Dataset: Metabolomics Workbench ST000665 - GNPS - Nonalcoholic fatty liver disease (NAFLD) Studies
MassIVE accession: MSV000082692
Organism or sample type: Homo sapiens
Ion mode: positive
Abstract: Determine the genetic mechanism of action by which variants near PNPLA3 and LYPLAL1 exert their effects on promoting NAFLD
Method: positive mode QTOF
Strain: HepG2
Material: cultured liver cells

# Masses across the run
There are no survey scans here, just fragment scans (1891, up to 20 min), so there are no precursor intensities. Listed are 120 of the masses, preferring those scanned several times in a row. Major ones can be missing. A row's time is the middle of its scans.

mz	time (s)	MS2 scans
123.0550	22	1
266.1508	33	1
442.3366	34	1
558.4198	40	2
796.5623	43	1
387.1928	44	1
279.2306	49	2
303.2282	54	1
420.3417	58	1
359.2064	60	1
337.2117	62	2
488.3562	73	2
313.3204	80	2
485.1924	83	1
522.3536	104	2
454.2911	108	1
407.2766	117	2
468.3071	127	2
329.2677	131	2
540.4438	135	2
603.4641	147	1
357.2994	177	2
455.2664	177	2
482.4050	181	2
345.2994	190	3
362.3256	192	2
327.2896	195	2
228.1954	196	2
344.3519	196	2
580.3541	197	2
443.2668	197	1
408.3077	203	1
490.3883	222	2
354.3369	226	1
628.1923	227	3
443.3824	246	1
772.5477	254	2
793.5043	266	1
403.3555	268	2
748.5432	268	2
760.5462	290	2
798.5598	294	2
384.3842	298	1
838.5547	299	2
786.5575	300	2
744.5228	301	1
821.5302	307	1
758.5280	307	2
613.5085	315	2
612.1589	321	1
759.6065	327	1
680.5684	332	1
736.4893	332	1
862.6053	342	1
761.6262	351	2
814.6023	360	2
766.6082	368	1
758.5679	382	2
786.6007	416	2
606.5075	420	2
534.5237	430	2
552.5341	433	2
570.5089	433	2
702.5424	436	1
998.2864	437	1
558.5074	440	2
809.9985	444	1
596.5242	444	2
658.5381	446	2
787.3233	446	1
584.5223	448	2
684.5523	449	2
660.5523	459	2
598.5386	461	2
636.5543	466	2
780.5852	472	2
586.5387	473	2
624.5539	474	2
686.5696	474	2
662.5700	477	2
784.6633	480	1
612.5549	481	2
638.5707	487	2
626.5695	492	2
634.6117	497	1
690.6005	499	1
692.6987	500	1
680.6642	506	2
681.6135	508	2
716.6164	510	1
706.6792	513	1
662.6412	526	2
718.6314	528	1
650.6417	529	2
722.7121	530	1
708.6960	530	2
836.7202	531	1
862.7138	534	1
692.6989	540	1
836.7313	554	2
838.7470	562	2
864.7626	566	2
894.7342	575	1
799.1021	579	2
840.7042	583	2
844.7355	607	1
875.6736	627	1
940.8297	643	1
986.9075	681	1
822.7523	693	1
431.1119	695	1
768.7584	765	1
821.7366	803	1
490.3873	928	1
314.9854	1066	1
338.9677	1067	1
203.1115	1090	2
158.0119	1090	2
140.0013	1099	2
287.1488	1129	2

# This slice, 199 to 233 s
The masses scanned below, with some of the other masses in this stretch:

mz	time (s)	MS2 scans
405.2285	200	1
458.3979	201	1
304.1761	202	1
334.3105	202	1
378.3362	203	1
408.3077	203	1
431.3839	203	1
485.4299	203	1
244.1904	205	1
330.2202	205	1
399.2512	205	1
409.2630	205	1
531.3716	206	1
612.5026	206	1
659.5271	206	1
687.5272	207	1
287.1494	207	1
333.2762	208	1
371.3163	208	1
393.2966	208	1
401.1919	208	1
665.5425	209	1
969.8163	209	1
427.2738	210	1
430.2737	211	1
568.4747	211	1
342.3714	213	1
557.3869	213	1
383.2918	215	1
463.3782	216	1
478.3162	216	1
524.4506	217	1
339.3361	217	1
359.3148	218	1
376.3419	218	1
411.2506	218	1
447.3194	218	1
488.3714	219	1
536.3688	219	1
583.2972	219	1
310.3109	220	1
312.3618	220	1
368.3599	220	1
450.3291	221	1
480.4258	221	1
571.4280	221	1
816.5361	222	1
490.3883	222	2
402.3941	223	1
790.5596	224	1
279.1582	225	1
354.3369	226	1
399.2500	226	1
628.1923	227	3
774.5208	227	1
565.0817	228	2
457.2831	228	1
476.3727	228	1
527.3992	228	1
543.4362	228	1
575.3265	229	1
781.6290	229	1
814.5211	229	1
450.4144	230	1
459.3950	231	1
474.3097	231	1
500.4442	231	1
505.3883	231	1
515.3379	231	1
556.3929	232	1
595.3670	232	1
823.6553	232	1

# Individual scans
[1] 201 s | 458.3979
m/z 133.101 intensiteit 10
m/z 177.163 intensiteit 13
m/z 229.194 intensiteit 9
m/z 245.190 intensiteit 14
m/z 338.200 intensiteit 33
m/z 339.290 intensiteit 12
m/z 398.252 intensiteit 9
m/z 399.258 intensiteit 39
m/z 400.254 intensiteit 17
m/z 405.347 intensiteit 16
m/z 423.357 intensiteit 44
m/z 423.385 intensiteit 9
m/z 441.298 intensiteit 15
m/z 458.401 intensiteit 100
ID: Ion formula probably C30H52NO2+.

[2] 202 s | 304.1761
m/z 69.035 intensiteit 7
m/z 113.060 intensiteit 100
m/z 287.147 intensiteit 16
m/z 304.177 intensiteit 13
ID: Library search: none. Ranked ion formulas (unconfirmed): C14H26NO6+, score 0.34; C14H27ClN3O2+, score 0.10. Low-mass fragments fit 113.060 C6H9O2+.

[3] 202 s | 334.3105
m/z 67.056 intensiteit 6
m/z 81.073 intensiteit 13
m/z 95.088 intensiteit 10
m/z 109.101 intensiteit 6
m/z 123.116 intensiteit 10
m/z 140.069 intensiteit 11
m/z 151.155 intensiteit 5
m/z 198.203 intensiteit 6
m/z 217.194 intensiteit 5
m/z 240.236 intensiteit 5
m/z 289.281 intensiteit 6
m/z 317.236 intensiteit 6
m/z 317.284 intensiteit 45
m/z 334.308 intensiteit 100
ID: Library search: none. Ranked ion formulas (unconfirmed): C22H40NO+, score 0.66. If right, neutral C22H39NO, [M+H]+. Assuming C22H40NO+: assigned product ions: 317.284 C22H37O+, 109.101 C8H13+. Losses from the precursor: NH3 to 317.284.

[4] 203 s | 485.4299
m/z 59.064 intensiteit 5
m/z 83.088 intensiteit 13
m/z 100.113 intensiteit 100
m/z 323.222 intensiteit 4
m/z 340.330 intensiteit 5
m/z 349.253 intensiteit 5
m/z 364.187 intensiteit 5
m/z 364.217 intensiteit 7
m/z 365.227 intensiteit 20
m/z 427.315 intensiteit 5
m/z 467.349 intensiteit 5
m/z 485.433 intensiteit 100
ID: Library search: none. Ranked ion formulas (unconfirmed): C28H57N2O4+, score 0.20. Low-mass fragments fit 100.113 C6H14N+.

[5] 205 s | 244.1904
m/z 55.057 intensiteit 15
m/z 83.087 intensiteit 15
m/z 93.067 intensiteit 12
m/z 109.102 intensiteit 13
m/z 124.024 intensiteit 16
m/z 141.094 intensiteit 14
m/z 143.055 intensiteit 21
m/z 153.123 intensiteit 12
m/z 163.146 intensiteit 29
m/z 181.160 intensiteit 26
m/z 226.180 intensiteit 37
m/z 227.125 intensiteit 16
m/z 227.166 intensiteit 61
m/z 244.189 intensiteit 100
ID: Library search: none. No confident formula. Losses from the precursor: H2O to 226.180.

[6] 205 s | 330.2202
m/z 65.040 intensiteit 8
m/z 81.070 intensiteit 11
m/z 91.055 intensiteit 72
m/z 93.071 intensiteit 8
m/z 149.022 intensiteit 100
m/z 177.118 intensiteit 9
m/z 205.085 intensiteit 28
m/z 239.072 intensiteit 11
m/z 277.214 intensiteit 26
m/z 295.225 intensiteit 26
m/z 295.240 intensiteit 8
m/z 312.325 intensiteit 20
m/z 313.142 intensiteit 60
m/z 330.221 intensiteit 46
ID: Ion formula probably C24H28N+. A better scan would help confirm this. Some main peaks are unassigned, so the spectrum may be mixed.

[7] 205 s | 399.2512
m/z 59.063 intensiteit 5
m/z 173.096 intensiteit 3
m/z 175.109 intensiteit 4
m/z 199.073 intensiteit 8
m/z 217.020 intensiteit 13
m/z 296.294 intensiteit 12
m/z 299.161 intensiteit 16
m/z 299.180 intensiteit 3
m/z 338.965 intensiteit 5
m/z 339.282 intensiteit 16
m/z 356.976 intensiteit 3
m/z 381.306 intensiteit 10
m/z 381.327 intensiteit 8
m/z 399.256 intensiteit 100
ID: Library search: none. No confident formula.

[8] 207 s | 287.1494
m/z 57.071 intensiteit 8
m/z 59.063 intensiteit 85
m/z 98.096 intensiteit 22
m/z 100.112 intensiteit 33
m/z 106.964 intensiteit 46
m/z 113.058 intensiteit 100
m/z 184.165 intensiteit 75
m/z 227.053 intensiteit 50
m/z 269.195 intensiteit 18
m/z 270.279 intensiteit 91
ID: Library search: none. No confident formula. Low-mass fragments fit 100.112 C6H14N+, 98.096 C6H12N+.

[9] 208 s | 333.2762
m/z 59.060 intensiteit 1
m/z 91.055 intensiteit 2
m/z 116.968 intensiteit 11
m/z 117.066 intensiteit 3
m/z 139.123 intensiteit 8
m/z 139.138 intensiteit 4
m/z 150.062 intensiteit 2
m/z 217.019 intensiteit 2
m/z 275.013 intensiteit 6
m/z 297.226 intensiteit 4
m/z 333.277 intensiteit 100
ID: Ion formula probably C20H38NaO2+. Another ion of the same compound would help confirm this.

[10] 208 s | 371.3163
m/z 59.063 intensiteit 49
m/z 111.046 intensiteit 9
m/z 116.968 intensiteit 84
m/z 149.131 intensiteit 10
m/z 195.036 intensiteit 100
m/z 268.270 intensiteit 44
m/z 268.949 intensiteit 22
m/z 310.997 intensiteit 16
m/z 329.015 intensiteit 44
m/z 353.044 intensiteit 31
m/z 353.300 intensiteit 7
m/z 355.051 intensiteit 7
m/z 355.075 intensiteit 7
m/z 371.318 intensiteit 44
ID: Ion formula probably C22H43O4+. The call may need more than this one scan. Some main peaks are unassigned, so the spectrum may be mixed.

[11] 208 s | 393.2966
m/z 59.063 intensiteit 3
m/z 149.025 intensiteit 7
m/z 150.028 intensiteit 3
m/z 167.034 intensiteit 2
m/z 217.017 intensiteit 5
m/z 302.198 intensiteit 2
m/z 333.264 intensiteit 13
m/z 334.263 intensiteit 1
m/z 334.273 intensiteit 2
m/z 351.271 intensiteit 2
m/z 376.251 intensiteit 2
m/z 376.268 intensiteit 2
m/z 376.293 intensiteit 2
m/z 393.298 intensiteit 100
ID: Ion formula probably C22H42NaO4+. Another ion of the same compound would help confirm this.

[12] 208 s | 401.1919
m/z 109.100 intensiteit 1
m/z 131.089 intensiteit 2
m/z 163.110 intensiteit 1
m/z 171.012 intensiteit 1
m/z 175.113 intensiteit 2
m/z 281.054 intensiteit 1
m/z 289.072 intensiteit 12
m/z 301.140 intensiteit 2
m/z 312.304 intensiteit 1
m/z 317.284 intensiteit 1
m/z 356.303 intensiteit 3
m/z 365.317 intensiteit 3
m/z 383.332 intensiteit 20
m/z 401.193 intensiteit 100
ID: Ion formula probably C21H30NaO6+.

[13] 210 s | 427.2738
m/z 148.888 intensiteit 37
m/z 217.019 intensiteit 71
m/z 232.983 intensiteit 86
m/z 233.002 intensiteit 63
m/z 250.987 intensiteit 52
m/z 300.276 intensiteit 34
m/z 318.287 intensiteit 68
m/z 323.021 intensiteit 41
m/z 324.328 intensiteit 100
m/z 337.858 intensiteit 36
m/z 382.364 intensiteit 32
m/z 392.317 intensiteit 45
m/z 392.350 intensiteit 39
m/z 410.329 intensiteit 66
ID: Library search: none. No confident formula.

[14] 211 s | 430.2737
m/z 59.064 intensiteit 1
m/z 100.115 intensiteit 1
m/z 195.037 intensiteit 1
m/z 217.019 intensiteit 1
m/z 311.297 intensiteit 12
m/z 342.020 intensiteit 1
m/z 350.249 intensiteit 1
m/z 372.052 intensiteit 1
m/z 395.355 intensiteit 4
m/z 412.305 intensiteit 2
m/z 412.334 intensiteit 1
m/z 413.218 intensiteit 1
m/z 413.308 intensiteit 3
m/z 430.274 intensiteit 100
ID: The ion is C24H41NNaO2S+. Another ion of the same compound would help confirm this.

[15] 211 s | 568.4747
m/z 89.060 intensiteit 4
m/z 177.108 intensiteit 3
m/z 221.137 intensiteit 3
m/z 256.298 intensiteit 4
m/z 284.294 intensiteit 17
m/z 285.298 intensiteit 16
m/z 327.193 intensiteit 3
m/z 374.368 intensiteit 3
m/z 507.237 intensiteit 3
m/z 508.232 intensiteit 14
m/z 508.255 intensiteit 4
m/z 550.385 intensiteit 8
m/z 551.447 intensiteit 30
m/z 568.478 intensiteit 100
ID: Ion formula probably C30H66NO8+. The call may need more than this one scan.

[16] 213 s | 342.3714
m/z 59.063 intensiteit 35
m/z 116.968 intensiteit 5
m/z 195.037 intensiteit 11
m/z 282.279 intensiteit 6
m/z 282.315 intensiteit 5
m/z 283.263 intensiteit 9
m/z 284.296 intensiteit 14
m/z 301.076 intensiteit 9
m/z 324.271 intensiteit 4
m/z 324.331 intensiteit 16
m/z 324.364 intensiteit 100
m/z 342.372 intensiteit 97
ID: C22H48NO+; most likely C22H47NO as [M+H]+. No structure assigned. (p = 0.93).
Candidates for C22H47NO [M+H]+, with the chance of each: 1-(nonadecylamino)propan-2-ol, CCCCCCCCCCCCCCCCCCCNCC(C)O (28%); none of these (72%)
Peak formulas, by exact mass: 342.372 C22H48NO+ precursor; 324.364 C22H46N+; 284.296 C18H38NO+; 282.315 C19H40N+

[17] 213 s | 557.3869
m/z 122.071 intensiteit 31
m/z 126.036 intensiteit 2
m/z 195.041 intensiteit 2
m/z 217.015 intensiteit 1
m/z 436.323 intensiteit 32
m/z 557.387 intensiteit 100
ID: C32H53N4O2S+; most likely C32H53N4O2S as [M]+. No structure assigned. (p = 0.94). Likely class: Diazines.
Candidates for C32H53N4O2S [M]+, with the chance of each: CCCCCCCCC=CCCCCCCCCCC(=O)OCCc1sc[n+](Cc2cnc(C)nc2N)c1C (in silico) (12%); CCCCCCCCC=CCCCCCCCCCC(=O)Nc1nc(C)ncc1C[n+]1csc(CCO)c1C (in silico) (8%); none of these (80%)
Peak formulas, by exact mass: 557.387 C32H53N4O2S+ precursor; 122.071 C6H8N3+

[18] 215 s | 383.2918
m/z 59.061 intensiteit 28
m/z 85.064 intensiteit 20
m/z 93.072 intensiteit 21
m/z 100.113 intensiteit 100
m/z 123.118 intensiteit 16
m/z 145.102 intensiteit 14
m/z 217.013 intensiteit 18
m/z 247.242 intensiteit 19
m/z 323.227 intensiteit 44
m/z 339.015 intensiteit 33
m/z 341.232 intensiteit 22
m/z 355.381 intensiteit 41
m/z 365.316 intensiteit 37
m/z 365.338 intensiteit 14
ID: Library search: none. No confident formula. Low-mass fragments fit 123.118 C9H15+, 100.113 C6H14N+, 59.061 C2H7N2+.

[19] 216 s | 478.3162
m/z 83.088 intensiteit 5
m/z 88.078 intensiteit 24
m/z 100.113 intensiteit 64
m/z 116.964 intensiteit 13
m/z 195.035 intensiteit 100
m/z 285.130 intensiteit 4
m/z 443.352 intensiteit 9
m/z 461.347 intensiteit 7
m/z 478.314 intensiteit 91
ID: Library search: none. Ranked ion formulas (unconfirmed): C24H48NO6S+, score 0.10. Low-mass fragments fit 100.113 C6H14N+.

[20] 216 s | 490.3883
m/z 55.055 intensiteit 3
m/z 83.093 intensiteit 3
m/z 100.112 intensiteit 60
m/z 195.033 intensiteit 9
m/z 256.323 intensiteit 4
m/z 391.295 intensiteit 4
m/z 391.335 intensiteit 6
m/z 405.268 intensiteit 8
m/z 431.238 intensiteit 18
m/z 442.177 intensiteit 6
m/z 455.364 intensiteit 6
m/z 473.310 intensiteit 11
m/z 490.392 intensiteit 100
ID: Ion formula probably C30H52NO4+. (p = 0.90).
Candidates, with the chance of each: Maslinic acid, CC1(C)CCC2(C(=O)O)CCC3(C)C(=CCC4C5(C)CC(O)C(O)C(C)(C)C5CCC43C)C2C1 as [M+NH4]+ (9%); CCOC(=O)C1CCC2C3CCC4CC(O)C(OCC)CC4(C)C3C(NC3CCCCC3)CC12C as [M+H]+ (6%); CC(CCC(=O)NC1CCCCC1)C1CCC2C3C(O)CC4CC(O)CCC4(C)C3CC(O)C12C as [M+H]+ (5%); none of these (80%)
Peak formulas, by exact mass: 490.392 C30H52NO4+ precursor; 391.335 C29H43+; 100.112 C6H14N+; 55.055 C4H7+

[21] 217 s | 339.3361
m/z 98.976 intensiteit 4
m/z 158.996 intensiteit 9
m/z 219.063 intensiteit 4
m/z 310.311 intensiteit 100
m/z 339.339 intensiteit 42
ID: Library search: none. Ranked ion formulas (unconfirmed): C21H43N2O+, score 0.89. If right, neutral C21H42N2O, [M+H]+.

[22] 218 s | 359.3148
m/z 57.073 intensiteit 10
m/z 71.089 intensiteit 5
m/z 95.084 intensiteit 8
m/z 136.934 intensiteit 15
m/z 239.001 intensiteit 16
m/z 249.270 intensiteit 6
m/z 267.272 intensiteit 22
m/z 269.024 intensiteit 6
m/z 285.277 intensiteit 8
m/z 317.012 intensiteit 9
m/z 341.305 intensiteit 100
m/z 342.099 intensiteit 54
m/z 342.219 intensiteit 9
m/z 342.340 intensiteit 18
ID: Ion formula probably C21H43O4+. A better scan would help confirm this.

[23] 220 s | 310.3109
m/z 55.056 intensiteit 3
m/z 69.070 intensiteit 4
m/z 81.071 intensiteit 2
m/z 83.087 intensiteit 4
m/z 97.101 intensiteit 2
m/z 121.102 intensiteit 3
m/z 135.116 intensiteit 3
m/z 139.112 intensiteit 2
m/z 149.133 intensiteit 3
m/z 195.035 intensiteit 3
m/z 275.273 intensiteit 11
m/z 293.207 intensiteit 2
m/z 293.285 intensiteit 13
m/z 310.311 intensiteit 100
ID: Tentatively the lipid FA 20:1 amide (C20H39NO, [M+H]+). (p = 0.56).
Peak formulas, by exact mass: 310.311 C20H40NO+ precursor; 293.285 C20H37O+; 275.273 C20H35+; 149.133 C11H17+; 139.112 C9H15O+; 121.102 C9H13+; 97.101 C7H13+; 83.087 C6H11+; 81.071 C6H9+; 69.070 C5H9+

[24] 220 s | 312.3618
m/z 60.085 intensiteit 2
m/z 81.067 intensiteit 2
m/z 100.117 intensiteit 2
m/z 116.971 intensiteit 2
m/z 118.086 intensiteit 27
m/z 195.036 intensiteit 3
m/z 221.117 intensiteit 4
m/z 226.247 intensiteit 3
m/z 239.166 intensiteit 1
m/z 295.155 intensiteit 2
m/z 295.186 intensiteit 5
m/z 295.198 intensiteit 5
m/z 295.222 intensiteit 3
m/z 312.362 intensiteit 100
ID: Ion formula probably C21H46N+.

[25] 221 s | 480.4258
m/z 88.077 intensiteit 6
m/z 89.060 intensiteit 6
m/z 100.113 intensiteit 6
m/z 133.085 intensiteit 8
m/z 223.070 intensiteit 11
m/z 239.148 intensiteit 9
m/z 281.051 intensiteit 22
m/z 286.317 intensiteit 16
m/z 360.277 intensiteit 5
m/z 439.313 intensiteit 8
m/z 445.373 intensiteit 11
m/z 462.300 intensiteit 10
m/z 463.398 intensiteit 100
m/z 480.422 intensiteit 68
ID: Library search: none. No confident formula. Low-mass fragments fit 100.113 C6H14N+, 89.060 C4H9O2+, 88.077 C4H10NO+.

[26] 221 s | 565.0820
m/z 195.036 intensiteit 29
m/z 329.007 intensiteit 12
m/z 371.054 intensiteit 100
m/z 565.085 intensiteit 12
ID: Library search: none. Ranked ion formulas (unconfirmed): C16H27N2O16P2+, score 0.21; C27H22N2O8PS+, score 0.08.

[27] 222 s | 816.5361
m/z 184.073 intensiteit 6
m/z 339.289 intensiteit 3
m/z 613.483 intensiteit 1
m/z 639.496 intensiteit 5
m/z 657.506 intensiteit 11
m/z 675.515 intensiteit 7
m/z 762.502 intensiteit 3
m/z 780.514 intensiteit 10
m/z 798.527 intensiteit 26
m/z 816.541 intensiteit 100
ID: Ion formula probably C43H79NO11P+. (p = 0.60).
Peak formulas, by exact mass: 816.541 C43H79NO11P+ precursor; 798.527 C43H77NO10P+; 780.514 C43H75NO9P+; 675.515 C41H72O5P+; 339.289 C21H39O3+; 184.073 C5H15NO4P+

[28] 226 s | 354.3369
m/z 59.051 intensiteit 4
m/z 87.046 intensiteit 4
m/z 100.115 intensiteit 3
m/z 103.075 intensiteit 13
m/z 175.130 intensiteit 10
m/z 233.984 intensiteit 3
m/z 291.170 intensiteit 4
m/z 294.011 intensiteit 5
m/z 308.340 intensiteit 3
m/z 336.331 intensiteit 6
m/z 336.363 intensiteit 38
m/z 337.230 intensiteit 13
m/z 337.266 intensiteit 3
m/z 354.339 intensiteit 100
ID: Ion formula probably C22H44NO2+. A better scan would help confirm this.

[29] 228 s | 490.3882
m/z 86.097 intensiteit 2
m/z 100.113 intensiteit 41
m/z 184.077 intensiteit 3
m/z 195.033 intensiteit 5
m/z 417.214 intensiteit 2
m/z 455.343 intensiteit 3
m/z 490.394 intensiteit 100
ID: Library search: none. Ranked ion formulas (unconfirmed): C30H52NO4+, score 0.60. If right, neutral C30H51NO4, [M+H]+. Assuming C30H52NO4+: fragments: 100.113 C6H14N+, 86.097 C5H12N+.

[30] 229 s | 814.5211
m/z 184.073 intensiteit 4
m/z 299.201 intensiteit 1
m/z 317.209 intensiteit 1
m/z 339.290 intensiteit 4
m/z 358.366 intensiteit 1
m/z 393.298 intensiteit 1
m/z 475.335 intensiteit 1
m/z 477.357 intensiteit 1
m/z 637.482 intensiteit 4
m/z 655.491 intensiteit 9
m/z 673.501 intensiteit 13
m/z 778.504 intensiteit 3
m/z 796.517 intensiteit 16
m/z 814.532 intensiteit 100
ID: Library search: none. No confident formula. Losses from the precursor: H2O to 796.517, 2 H2O to 778.504.

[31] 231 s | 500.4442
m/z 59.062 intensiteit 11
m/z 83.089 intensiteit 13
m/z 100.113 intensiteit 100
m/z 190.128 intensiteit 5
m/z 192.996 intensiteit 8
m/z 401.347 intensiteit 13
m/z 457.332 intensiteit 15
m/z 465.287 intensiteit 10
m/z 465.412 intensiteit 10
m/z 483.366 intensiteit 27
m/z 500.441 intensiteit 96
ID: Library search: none. Ranked ion formulas (unconfirmed): C33H58NO2+, score 0.26. Low-mass fragments fit 100.113 C6H14N+.

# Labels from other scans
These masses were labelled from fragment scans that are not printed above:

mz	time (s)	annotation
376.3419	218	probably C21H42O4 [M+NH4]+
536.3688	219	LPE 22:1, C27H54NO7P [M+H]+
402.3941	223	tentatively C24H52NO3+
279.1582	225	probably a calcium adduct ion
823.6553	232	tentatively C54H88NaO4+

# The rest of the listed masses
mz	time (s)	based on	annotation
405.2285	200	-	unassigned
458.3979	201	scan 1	tentatively C30H52NO2+
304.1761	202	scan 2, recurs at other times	unassigned (perhaps background, or a peak's tail)
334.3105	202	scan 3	unassigned
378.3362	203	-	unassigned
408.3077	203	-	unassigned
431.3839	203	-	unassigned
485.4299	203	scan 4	unassigned
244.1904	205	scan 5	unassigned
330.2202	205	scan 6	tentatively C24H28N+ (the spectrum may be mixed)
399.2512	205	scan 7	unassigned
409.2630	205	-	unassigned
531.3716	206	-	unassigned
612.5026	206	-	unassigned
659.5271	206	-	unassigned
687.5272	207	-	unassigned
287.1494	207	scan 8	unassigned
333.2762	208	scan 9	tentatively C20H38NaO2+
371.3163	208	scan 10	tentatively C22H43O4+ (the spectrum may be mixed)
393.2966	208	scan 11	tentatively C22H42NaO4+
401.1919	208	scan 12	tentatively C21H30NaO6+
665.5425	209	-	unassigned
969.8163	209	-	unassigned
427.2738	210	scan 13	unassigned
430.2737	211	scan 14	probably C24H41NNaO2S+
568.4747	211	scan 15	tentatively C30H66NO8+
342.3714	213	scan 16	probably C22H47NO [M+H]+
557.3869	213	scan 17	probably C32H53N4O2S [M]+
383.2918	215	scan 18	unassigned
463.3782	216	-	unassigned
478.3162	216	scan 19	unassigned
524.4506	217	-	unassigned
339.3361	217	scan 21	unassigned
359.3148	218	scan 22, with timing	probably [M+H]+ of the molecule that gives 376.3419 (C21H42O4)
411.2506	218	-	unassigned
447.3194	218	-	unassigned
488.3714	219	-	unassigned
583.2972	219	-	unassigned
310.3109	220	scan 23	tentatively FA 20:1 amide, C20H39NO [M+H]+
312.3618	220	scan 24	tentatively C21H46N+
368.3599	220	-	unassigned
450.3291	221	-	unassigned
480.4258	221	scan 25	unassigned
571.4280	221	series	probably an ethoxylated polymer, one of a series with steps of C2H4O
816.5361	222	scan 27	tentatively C43H79NO11P+
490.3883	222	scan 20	tentatively C30H52NO4+
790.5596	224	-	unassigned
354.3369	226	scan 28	tentatively C22H44NO2+
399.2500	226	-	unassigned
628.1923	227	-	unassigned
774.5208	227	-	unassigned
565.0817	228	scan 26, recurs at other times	unassigned (perhaps background, or a peak's tail)
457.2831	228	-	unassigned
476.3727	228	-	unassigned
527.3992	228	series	probably an ethoxylated polymer, one of a series with steps of C2H4O
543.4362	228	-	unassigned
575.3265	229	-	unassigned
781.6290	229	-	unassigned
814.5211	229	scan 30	unassigned
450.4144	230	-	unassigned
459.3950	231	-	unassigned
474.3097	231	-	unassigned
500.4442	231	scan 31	unassigned
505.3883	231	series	probably an ethoxylated polymer, one of a series with steps of C2H4O
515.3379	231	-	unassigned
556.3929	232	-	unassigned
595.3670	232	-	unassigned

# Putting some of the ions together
- At 218 s, 2 masses probably come from one molecule, C21H42O4: 376.3419 [M+NH4]+ and 359.3148 [M+H]+.